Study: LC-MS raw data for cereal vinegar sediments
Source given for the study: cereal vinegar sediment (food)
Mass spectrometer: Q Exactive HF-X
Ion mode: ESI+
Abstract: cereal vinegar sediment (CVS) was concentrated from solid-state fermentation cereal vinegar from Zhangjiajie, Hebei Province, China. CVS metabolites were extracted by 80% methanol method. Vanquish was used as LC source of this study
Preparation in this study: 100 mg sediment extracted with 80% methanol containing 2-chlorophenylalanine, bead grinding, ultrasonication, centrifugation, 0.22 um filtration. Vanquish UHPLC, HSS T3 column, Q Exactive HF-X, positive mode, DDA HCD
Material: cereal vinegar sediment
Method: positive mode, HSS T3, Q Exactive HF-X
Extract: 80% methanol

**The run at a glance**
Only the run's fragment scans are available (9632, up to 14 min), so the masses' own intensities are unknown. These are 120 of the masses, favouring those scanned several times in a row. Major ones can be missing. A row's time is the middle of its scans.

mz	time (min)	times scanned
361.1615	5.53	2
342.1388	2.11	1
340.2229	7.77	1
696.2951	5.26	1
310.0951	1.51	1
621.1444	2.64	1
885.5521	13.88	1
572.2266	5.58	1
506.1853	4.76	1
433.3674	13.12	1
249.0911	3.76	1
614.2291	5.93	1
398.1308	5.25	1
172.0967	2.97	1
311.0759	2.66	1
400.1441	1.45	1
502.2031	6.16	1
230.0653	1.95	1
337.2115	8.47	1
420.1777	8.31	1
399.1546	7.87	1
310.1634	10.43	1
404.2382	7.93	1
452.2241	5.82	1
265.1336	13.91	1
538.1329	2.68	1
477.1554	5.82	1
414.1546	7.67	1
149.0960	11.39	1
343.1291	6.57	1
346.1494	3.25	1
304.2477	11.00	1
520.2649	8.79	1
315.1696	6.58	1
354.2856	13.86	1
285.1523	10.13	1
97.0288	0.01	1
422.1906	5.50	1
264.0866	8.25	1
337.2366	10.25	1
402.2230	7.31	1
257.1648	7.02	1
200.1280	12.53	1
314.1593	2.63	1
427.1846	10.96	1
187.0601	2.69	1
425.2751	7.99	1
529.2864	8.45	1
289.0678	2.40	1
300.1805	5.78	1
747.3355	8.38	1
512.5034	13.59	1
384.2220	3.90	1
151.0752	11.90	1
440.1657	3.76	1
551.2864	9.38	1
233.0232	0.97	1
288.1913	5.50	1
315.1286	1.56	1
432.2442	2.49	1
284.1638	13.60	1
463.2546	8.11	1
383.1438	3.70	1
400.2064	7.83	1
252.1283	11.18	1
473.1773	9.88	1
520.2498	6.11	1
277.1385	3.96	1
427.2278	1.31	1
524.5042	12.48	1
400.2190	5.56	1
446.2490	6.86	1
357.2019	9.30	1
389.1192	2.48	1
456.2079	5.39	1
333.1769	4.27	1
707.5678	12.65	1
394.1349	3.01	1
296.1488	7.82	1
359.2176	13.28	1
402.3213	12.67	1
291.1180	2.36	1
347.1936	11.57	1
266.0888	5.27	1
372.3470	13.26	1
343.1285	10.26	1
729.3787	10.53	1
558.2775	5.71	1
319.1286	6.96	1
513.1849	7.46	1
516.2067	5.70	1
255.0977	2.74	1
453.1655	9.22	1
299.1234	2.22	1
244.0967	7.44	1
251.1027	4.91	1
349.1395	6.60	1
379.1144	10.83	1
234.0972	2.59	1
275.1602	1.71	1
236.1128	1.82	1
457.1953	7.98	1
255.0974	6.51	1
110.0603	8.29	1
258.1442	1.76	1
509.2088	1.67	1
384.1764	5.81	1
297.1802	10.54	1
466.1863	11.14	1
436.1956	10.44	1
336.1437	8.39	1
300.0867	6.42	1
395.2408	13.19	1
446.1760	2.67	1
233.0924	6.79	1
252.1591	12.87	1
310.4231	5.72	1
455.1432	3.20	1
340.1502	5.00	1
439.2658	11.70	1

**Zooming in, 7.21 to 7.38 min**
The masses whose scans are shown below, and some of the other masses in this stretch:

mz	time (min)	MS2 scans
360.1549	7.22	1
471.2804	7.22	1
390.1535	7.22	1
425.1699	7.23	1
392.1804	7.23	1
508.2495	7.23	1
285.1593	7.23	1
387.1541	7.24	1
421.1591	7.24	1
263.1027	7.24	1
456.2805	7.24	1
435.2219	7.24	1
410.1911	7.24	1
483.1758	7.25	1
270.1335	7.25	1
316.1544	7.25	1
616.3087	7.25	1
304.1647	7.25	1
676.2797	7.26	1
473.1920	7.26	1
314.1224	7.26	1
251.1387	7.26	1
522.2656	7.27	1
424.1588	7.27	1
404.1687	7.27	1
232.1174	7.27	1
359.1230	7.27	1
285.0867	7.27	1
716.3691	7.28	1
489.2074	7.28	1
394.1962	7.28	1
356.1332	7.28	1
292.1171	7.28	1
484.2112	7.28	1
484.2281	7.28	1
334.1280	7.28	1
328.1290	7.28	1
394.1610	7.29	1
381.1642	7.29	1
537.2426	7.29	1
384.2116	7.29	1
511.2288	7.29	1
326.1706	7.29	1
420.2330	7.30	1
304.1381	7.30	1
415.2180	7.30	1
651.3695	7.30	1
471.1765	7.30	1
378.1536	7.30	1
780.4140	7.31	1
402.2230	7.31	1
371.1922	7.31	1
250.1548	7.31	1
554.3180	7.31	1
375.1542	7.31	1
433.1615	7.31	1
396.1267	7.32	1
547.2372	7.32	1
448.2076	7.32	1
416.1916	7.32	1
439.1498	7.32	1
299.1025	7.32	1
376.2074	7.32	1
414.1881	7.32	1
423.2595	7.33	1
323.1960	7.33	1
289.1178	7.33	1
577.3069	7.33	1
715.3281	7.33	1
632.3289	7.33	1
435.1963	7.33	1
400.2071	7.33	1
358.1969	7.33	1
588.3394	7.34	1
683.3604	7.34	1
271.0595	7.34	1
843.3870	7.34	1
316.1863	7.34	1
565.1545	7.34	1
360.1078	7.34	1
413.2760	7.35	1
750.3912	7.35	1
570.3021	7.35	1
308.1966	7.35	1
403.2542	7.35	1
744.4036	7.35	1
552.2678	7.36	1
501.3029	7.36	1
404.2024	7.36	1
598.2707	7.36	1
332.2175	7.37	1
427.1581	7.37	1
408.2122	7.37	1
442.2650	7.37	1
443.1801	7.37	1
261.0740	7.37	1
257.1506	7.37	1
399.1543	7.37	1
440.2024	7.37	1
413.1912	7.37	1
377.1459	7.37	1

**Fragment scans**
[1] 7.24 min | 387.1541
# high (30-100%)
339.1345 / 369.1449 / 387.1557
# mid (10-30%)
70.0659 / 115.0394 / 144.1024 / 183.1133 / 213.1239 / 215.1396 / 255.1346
Neutral losses: H2O to 369.1449. By mass alone: 144.1024 C7H14NO2+, 115.0394 C5H7O3+, 70.0659 C4H8N+. Often a marker: 70.0659 (proline immonium); isomers are possible.

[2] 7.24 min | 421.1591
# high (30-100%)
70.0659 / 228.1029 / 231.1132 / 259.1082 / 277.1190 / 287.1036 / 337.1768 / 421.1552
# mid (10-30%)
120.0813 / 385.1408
Neutral losses: 2 H2O to 385.1408, C6H10O5 to 259.1082. By mass alone: 120.0813 C8H10N+, 70.0659 C4H8N+. Often a marker: 120.0813 (phenylalanine immonium), 70.0659 (proline immonium); isomers are possible.

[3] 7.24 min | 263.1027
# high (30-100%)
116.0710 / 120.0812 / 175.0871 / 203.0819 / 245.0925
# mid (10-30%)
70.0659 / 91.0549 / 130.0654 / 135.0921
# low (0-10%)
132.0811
Tentatively O=C(O)CC1NC(=O)C(Cc2ccccc2)NC1=O or a related isomer (C13H14N2O4, [M+H]+). Confidence 0.66. Class: Carboxylic acids and derivatives.
Assigned peaks:
245.0925 C13H13N2O3+
203.0819 C11H11N2O2+
175.0871 C10H11N2O+
135.0921 C8H11N2+
132.0811 C9H10N+
130.0654 C9H8N+
120.0812 C8H10N+
116.0710 C5H10NO2+
91.0549 C7H7+
70.0659 C4H8N+

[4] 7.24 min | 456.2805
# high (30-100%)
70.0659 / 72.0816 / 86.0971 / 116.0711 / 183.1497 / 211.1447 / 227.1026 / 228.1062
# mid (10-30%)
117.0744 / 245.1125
Best ion formula, uncertain: C21H38N5O6+. This scan alone may not settle the call. Confidence 0.68.
Assigned peaks:
245.1125 C8H15N5O4+•
227.1026 C8H13N5O3+•
211.1447 C11H19N2O2+
183.1497 C10H19N2O+
116.0711 C5H10NO2+
86.0971 C5H12N+
72.0816 C4H10N+
70.0659 C4H8N+

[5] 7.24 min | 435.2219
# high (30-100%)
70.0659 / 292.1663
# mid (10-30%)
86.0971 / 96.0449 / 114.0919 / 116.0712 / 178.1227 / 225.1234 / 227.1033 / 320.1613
Best ion formula, uncertain: C21H31N4O6+. This ion alone may not settle the call. Confidence 0.63.
Assigned peaks:
320.1613 C16H22N3O4+
292.1663 C15H22N3O3+
227.1033 C10H15N2O4+
225.1234 C11H17N2O3+
178.1227 C11H16NO+
116.0712 C5H10NO2+
114.0919 C6H12NO+
96.0449 C5H6NO+
86.0971 C5H12N+
70.0659 C4H8N+

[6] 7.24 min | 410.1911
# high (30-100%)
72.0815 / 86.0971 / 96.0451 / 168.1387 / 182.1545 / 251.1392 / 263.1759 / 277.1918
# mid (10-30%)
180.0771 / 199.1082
By mass alone: 168.1387 C10H18NO+, 96.0451 C5H6NO+, 86.0971 C5H12N+, 72.0815 C4H10N+. Often a marker: 86.0971 (leucine or isoleucine immonium); isomers are possible. Formula candidates: C19H28N3O7+ 0.20.

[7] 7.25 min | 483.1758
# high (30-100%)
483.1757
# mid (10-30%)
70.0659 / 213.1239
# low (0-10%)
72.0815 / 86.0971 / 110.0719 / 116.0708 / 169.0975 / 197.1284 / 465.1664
By mass alone: 169.0975 C8H13N2O2+, 116.0708 C5H10NO2+, 110.0719 C5H8N3+, 86.0971 C5H12N+, 72.0815 C4H10N+, 70.0659 C4H8N+. Often a marker: 110.0719 (histidine immonium), 86.0971 (leucine or isoleucine immonium), 70.0659 (proline immonium); isomers are possible.

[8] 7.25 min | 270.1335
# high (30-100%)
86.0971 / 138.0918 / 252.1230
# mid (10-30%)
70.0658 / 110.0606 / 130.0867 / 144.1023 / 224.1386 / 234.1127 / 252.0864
Neutral losses: 2 H2O to 234.1127, C5H8O4 to 138.0918. By mass alone: 144.1023 C7H14NO2+, 138.0918 C8H12NO+, 130.0867 C6H12NO2+, 110.0606 C6H8NO+, 86.0971 C5H12N+, 70.0658 C4H8N+. Often a marker: 86.0971 (leucine or isoleucine immonium), 70.0658 (proline immonium); isomers are possible.

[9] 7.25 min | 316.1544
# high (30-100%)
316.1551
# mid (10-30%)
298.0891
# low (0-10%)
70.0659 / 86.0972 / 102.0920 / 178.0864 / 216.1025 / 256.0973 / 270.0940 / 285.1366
By mass alone: 102.0920 C5H12NO+, 86.0972 C5H12N+, 70.0659 C4H8N+. Often a marker: 86.0972 (leucine or isoleucine immonium), 70.0659 (proline immonium); isomers are possible.

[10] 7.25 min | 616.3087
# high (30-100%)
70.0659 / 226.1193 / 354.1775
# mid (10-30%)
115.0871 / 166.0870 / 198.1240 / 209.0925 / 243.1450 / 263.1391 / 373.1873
Tentatively NC(=O)CCC(NC(=O)C1CCCN1)C(=O)NC(CCC(N)=O)C(=O)N1CCCC1C(=O)NC(Cc1ccccc1)C(=O)O or a related isomer (C29H41N7O8, [M+H]+). Confidence 0.52. Class: Polypeptides.
Assigned peaks:
373.1873 C18H29O8+
263.1391 C12H17N5O2+•
243.1450 C8H17N7O2+•
226.1193 C10H16N3O3+
209.0925 C10H13N2O3+
198.1240 C9H16N3O2+
166.0870 C9H12NO2+
115.0871 C5H11N2O+
70.0659 C4H8N+

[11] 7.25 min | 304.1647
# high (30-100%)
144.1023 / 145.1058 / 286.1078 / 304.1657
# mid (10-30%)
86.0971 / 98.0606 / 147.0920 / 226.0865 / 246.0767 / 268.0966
C16H22N3O3+; most likely C16H21N3O3 as [M+H]+. No structure assigned.

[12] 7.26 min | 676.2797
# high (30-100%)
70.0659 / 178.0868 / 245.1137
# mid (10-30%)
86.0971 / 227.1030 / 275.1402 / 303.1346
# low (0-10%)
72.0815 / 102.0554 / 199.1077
By mass alone: 102.0554 C4H8NO2+, 86.0971 C5H12N+, 72.0815 C4H10N+, 70.0659 C4H8N+. Often a marker: 70.0659 (proline immonium); isomers are possible.

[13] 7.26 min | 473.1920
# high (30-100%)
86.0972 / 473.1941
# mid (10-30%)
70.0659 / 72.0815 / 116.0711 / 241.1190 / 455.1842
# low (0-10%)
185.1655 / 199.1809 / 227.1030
Neutral losses: H2O to 455.1842. Formula candidates: C24H29N2O8+ 0.78. Assuming C24H29N2O8+: peaks explained: 455.1842 C24H27N2O7+, 241.1190 C11H17N2O4+, 227.1030 C10H15N2O4+, 185.1655 C10H21N2O+, 116.0711 C5H10NO2+, 86.0972 C5H12N+, 72.0815 C4H10N+, 70.0659 C4H8N+.

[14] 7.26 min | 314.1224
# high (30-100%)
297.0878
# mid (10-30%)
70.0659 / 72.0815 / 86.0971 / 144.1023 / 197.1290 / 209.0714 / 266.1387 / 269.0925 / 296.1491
By mass alone: 144.1023 C7H14NO2+, 86.0971 C5H12N+, 72.0815 C4H10N+, 70.0659 C4H8N+. Often a marker: 86.0971 (leucine or isoleucine immonium), 70.0659 (proline immonium); isomers are possible.

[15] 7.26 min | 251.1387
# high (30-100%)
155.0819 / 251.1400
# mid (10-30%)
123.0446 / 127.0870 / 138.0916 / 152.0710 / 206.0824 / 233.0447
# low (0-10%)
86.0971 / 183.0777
The ion is C13H19N2O3+. Confidence 0.98.
Assigned peaks:
251.1400 C13H19N2O3+ (precursor)
206.0824 C11H12NO3+
183.0777 C8H11N2O3+
155.0819 C7H11N2O2+
152.0710 C8H10NO2+
138.0916 C8H12NO+
127.0870 C6H11N2O+
123.0446 C7H7O2+
86.0971 C5H12N+
Chance of each structure for C13H18N2O3 [M+H]+:
N-[2-(3,4-dihydroxyphenyl)ethyl]pyrrolidine-2-carboxamide, O=C(NCCc1ccc(O)c(O)c1)C1CCCN1 (15%)
none of these (85%)

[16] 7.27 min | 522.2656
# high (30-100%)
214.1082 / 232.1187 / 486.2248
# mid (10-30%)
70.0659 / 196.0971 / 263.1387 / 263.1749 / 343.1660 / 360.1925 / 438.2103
By mass alone: 70.0659 C4H8N+. Often a marker: 70.0659 (proline immonium); isomers are possible.

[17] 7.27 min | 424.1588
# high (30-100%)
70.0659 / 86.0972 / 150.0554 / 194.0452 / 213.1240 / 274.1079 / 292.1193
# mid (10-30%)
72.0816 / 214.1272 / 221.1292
Neutral losses: C5H8O4 to 292.1193. By mass alone: 86.0972 C5H12N+, 72.0816 C4H10N+, 70.0659 C4H8N+. Often a marker: 86.0972 (leucine or isoleucine immonium), 70.0659 (proline immonium); isomers are possible.

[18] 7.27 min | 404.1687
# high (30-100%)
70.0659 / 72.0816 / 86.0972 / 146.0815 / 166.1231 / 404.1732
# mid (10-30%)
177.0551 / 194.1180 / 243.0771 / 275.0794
By mass alone: 166.1231 C10H16NO+, 146.0815 C6H12NO3+, 86.0972 C5H12N+, 72.0816 C4H10N+, 70.0659 C4H8N+. Often a marker: 86.0972 (leucine or isoleucine immonium), 70.0659 (proline immonium); isomers are possible.

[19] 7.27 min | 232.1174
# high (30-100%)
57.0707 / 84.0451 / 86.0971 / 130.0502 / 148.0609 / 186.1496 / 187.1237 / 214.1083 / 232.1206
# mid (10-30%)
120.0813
Neutral losses: H2O to 214.1083. By mass alone: 148.0609 C5H10NO4+, 130.0502 C5H8NO3+, 120.0813 C8H10N+, 86.0971 C5H12N+, 84.0451 C4H6NO+. Often a marker: 120.0813 (phenylalanine immonium), 86.0971 (leucine or isoleucine immonium), 84.0451 (glutamate or glutamine fragment); isomers are possible.

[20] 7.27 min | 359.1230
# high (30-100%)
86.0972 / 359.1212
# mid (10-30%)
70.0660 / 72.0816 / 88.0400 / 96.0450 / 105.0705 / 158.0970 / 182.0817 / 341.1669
Formula candidates: C18H19N2O6+ 0.83. The first would be C18H18N2O6 as [M+H]+. Assuming C18H19N2O6+: assigned product ions: 182.0817 C9H12NO3+, 158.0970 C11H12N+, 105.0705 C8H9+, 96.0450 C5H6NO+, 88.0400 C3H6NO2+, 86.0972 C5H12N+, 72.0816 C4H10N+, 70.0660 C4H8N+.

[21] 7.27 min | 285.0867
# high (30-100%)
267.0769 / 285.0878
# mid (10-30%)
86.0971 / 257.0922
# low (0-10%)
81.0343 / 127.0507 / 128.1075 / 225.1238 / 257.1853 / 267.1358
Neutral losses: H2O to 267.0769, CO to 257.0922. By mass alone: 128.1075 C7H14NO+, 127.0507 C5H7N2O2+, 86.0971 C5H12N+, 81.0343 C5H5O+. Often a marker: 86.0971 (leucine or isoleucine immonium); isomers are possible.

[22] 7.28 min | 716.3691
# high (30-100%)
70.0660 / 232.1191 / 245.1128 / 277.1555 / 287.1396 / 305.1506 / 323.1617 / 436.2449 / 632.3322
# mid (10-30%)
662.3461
By mass alone: 70.0660 C4H8N+. Often a marker: 70.0660 (proline immonium); isomers are possible.

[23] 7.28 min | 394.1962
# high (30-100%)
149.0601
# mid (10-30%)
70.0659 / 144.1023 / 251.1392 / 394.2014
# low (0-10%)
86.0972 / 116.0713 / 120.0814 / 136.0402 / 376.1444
C19H28N3O6+; most likely C19H27N3O6 as [M+H]+. No structure assigned. Confidence 0.92.
Assigned peaks:
394.2014 C19H28N3O6+ (precursor)
251.1392 C13H19N2O3+
149.0601 C9H9O2+
144.1023 C7H14NO2+
136.0402 C7H6NO2+
120.0814 C8H10N+
116.0713 C5H10NO2+
86.0972 C5H12N+
70.0659 C4H8N+

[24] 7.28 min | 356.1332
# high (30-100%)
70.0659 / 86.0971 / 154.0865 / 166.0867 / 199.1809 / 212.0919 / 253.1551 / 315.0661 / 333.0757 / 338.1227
Best ion formula, uncertain: C16H22NO8+. Confidence 0.56.
Assigned peaks:
212.0919 C10H14NO4+
166.0867 C9H12NO2+
154.0865 C8H12NO2+
86.0971 C5H12N+
70.0659 C4H8N+

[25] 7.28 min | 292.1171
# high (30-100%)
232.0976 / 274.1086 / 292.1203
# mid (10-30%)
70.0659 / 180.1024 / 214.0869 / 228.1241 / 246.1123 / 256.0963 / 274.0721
Best ion formula, uncertain: C15H18NO5+. This scan alone may not settle the call. Confidence 0.73.
Assigned peaks:
292.1203 C15H18NO5+ (precursor)
274.1086 C15H16NO4+
232.0976 C13H14NO3+
214.0869 C13H12NO2+
180.1024 C10H14NO2+
70.0659 C4H8N+

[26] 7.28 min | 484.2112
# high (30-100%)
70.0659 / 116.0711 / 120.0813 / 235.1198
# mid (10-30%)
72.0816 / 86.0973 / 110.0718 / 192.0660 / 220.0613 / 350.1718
By mass alone: 120.0813 C8H10N+, 116.0711 C5H10NO2+, 110.0718 C5H8N3+, 86.0973 C5H12N+, 72.0816 C4H10N+, 70.0659 C4H8N+. Often a marker: 120.0813 (phenylalanine immonium), 86.0973 (leucine or isoleucine immonium), 70.0659 (proline immonium); isomers are possible.

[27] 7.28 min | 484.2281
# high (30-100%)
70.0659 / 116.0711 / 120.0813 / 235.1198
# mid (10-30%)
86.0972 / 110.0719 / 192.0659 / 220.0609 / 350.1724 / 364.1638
Best ion formula, uncertain: C22H34N3O9+. Confidence 0.53.
Assigned peaks:
364.1638 C18H24N2O6+•
350.1724 C17H24N3O5+
220.0609 C11H10NO4+
192.0659 C10H10NO3+
120.0813 C8H10N+
116.0711 C5H10NO2+
110.0719 C5H8N3+
86.0972 C5H12N+
70.0659 C4H8N+

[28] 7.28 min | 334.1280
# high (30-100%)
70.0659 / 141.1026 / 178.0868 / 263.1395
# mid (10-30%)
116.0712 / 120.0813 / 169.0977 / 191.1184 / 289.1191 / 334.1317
C17H20NO6+; most likely C17H19NO6 as [M+H]+. No structure assigned. This scan alone may not settle the call. Confidence 0.85.
Assigned peaks:
334.1317 C17H20NO6+ (precursor)
178.0868 C10H12NO2+
120.0813 C8H10N+
116.0712 C5H10NO2+
70.0659 C4H8N+

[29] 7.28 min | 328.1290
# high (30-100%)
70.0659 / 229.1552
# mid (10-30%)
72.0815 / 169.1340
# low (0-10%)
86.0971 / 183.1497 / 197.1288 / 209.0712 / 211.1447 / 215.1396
By mass alone: 169.1340 C9H17N2O+, 72.0815 C4H10N+, 70.0659 C4H8N+. Often a marker: 70.0659 (proline immonium); isomers are possible.

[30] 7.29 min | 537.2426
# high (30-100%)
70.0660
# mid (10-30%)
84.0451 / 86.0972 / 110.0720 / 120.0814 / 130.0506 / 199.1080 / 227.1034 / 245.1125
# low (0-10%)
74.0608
By mass alone: 130.0506 C5H8NO3+, 120.0814 C8H10N+, 110.0720 C5H8N3+, 86.0972 C5H12N+, 84.0451 C4H6NO+, 74.0608 C3H8NO+, 70.0660 C4H8N+. Often a marker: 86.0972 (leucine or isoleucine immonium), 70.0660 (proline immonium); isomers are possible.

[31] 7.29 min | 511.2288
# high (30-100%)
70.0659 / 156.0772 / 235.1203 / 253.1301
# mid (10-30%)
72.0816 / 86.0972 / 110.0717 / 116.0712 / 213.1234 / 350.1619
By mass alone: 156.0772 C6H10N3O2+, 116.0712 C5H10NO2+, 110.0717 C5H8N3+, 86.0972 C5H12N+, 72.0816 C4H10N+, 70.0659 C4H8N+. Often a marker: 110.0717 (histidine immonium), 86.0972 (leucine or isoleucine immonium), 70.0659 (proline immonium); isomers are possible.

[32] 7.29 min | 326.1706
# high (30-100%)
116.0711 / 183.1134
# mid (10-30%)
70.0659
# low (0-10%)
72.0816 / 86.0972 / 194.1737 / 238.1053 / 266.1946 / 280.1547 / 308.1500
The ion is C15H24N3O5+. Confidence 0.97. Class: Carboxylic acids and derivatives.
Assigned peaks:
183.1134 C9H15N2O2+
116.0711 C5H10NO2+
72.0816 C4H10N+
70.0659 C4H8N+
Chance of each structure:
Glu-Val-Pro, CC(C)C(NC(=O)C(N)CCC(=O)O)C(=O)N1CCCC1C(=O)O as [M+H-H2O]+ (10%)
CC(C)C(NC(=O)C1CCC(=O)N1)C(=O)N1CCCC1C(=O)O as [M+H]+ (in silico) (7%)
none of these (83%)

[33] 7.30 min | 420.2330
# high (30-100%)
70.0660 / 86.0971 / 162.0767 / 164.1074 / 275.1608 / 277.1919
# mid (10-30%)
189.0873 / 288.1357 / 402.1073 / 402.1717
Best ion formula, uncertain: C18H34N3O8+. This ion alone may not settle the call. Confidence 0.56.
Assigned peaks:
288.1357 C15H18N3O3+
277.1919 C16H25N2O2+
275.1608 C12H23N2O5+
189.0873 C7H13N2O4+
164.1074 C10H14NO+
162.0767 C6H12NO4+
86.0971 C5H12N+
70.0660 C4H8N+

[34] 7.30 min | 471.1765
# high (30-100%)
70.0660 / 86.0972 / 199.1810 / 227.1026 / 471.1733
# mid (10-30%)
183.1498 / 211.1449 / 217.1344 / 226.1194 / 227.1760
By mass alone: 86.0972 C5H12N+, 70.0660 C4H8N+. Often a marker: 86.0972 (leucine or isoleucine immonium), 70.0660 (proline immonium); isomers are possible.

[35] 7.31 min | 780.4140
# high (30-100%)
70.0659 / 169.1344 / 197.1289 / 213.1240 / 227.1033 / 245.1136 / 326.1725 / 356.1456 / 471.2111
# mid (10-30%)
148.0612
C36H58N7O12+; most likely C36H57N7O12 as [M+H]+. No structure assigned. Confidence 0.93. Class: Polypeptides.
Assigned peaks:
471.2111 C20H31N4O9+
326.1725 C15H24N3O5+
245.1136 C10H17N2O5+
227.1033 C10H15N2O4+
213.1240 C10H17N2O3+
197.1289 C10H17N2O2+
169.1344 C9H17N2O+
148.0612 C5H10NO4+
70.0659 C4H8N+

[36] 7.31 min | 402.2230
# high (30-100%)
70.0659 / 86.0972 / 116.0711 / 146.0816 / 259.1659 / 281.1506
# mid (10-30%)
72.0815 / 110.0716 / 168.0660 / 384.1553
C18H32N3O7+; most likely C18H31N3O7 as [M+H]+. No structure assigned. Confidence 0.99. Class: Carboxylic acids and derivatives.
Assigned peaks:
281.1506 C14H21N2O4+
259.1659 C12H23N2O4+
168.0660 C8H10NO3+
146.0816 C6H12NO3+
116.0711 C5H10NO2+
110.0716 C5H8N3+
86.0972 C5H12N+
72.0815 C4H10N+
70.0659 C4H8N+

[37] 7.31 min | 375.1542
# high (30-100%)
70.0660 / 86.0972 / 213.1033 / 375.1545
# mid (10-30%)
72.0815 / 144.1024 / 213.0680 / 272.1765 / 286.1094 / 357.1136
Neutral losses: C6H10O5 to 213.1033. By mass alone: 144.1024 C7H14NO2+, 86.0972 C5H12N+, 72.0815 C4H10N+, 70.0660 C4H8N+. Often a marker: 86.0972 (leucine or isoleucine immonium), 70.0660 (proline immonium); isomers are possible.

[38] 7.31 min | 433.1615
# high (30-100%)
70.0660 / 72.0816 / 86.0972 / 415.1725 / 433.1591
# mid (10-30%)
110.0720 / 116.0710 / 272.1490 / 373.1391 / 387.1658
By mass alone: 116.0710 C5H10NO2+, 110.0720 C5H8N3+, 86.0972 C5H12N+, 72.0816 C4H10N+, 70.0660 C4H8N+. Often a marker: 110.0720 (histidine immonium), 86.0972 (leucine or isoleucine immonium), 70.0660 (proline immonium); isomers are possible.

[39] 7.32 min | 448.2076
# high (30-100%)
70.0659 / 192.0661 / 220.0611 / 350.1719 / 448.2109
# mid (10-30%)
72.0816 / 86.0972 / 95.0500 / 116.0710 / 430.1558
Best ion formula, uncertain: C22H30N3O7+. Confidence 0.60.
Assigned peaks:
448.2109 C22H30N3O7+ (precursor)
350.1719 C17H24N3O5+
220.0611 C11H10NO4+
192.0661 C10H10NO3+
116.0710 C5H10NO2+
95.0500 C6H7O+
86.0972 C5H12N+
72.0816 C4H10N+
70.0659 C4H8N+

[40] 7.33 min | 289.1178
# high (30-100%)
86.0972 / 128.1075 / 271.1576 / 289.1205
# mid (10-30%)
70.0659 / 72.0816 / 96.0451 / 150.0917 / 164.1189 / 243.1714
Best ion formula, uncertain: C15H17N2O4+. Confidence 0.85.
Assigned peaks:
289.1205 C15H17N2O4+ (precursor)
150.0917 C9H12NO+
96.0451 C5H6NO+
86.0972 C5H12N+
72.0816 C4H10N+
70.0659 C4H8N+
Chance of each structure for C15H16N2O4 [M+H]+:
Apaziquone, Cn1c(C=CCO)c(CO)c2c1C(=O)C=C(N1CC1)C2=O (28%)
none of these (72%)

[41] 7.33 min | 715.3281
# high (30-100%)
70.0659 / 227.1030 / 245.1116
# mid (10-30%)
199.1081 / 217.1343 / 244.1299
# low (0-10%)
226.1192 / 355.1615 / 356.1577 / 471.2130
By mass alone: 70.0659 C4H8N+. Often a marker: 70.0659 (proline immonium); isomers are possible.

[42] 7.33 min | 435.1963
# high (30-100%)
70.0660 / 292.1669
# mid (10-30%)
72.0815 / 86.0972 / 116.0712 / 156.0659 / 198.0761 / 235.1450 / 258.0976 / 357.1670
By mass alone: 156.0659 C7H10NO3+, 116.0712 C5H10NO2+, 86.0972 C5H12N+, 72.0815 C4H10N+, 70.0660 C4H8N+. Often a marker: 86.0972 (leucine or isoleucine immonium), 70.0660 (proline immonium); isomers are possible.

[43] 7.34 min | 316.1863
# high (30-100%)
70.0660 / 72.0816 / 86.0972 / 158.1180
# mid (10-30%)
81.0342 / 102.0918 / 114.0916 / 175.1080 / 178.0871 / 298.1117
Best ion formula, uncertain: C14H26N3O5+. Confidence 0.85.
Assigned peaks:
175.1080 C7H15N2O3+
158.1180 C8H16NO2+
114.0916 C6H12NO+
102.0918 C5H12NO+
86.0972 C5H12N+
81.0342 C5H5O+
72.0816 C4H10N+
70.0660 C4H8N+

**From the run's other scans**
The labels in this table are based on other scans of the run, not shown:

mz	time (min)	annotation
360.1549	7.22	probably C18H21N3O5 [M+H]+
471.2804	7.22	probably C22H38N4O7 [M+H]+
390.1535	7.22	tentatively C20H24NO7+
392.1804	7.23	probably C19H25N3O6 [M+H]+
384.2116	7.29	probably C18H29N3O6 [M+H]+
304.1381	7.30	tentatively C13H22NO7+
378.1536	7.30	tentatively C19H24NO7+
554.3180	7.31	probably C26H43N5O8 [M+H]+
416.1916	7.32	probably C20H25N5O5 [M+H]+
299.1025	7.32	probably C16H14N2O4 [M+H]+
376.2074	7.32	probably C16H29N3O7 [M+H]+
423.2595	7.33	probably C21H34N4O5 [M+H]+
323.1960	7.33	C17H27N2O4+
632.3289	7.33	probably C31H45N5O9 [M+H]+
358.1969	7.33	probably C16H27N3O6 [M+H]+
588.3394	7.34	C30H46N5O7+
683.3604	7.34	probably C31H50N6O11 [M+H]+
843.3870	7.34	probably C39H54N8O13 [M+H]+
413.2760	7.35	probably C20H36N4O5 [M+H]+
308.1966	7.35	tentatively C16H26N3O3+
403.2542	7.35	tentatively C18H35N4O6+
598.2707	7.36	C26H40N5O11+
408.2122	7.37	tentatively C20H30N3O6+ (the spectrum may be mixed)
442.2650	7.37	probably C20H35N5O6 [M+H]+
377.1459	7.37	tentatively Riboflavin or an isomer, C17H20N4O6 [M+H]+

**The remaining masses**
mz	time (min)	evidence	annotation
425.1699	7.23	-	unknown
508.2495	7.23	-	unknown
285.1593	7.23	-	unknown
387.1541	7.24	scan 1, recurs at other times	unknown (perhaps background, or a peak's tail)
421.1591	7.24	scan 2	unknown
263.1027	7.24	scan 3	tentatively O=C(O)CC1NC(=O)C(Cc2ccccc2)NC1=O or an isomer, C13H14N2O4 [M+H]+
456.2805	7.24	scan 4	tentatively C21H38N5O6+
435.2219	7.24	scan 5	tentatively C21H31N4O6+
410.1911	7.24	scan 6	unknown
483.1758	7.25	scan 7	unknown
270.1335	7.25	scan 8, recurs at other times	unknown (perhaps background, or a peak's tail)
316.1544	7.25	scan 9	unknown
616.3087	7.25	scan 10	tentatively NC(=O)CCC(NC(=O)C1CCCN1)C(=O)NC(CCC(N)=O)C(=O)N1CCCC1C(=O)NC(Cc1ccccc1)C(=O)O or an isomer, C29H41N7O8 [M+H]+
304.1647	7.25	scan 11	probably C16H21N3O3 [M+H]+
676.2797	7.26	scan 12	unknown
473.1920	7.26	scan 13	unknown
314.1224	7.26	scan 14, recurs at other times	unknown (perhaps background, or a peak's tail)
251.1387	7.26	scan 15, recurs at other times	C13H19N2O3+ (perhaps background, or a peak's tail)
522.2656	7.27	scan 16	unknown
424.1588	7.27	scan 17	unknown
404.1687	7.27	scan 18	unknown
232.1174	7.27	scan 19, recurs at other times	unknown (perhaps background, or a peak's tail)
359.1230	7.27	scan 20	unknown
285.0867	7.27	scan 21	unknown
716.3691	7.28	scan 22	unknown
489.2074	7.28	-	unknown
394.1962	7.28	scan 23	probably C19H27N3O6 [M+H]+
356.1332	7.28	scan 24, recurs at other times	tentatively C16H22NO8+ (perhaps background, or a peak's tail)
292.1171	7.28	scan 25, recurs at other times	tentatively C15H18NO5+ (perhaps background, or a peak's tail)
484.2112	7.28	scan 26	unknown
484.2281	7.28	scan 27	tentatively C22H34N3O9+
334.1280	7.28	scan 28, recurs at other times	probably C17H19NO6 [M+H]+ (perhaps background, or a peak's tail)
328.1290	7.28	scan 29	unknown
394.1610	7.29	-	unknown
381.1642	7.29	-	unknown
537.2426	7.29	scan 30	unknown
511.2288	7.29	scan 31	unknown
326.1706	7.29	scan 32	C15H24N3O5+
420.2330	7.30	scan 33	tentatively C18H34N3O8+
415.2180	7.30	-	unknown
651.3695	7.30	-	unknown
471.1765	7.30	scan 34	unknown
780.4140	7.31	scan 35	probably C36H57N7O12 [M+H]+
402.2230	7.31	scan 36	probably C18H31N3O7 [M+H]+
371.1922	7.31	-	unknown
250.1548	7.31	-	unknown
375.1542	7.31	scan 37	unknown
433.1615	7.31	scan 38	unknown
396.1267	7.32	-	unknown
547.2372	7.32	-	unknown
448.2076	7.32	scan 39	tentatively C22H30N3O7+
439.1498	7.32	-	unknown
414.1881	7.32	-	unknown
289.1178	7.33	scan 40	tentatively C15H17N2O4+
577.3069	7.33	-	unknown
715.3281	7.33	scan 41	unknown
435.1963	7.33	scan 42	unknown
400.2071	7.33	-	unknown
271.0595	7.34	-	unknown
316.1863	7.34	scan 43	tentatively C14H26N3O5+
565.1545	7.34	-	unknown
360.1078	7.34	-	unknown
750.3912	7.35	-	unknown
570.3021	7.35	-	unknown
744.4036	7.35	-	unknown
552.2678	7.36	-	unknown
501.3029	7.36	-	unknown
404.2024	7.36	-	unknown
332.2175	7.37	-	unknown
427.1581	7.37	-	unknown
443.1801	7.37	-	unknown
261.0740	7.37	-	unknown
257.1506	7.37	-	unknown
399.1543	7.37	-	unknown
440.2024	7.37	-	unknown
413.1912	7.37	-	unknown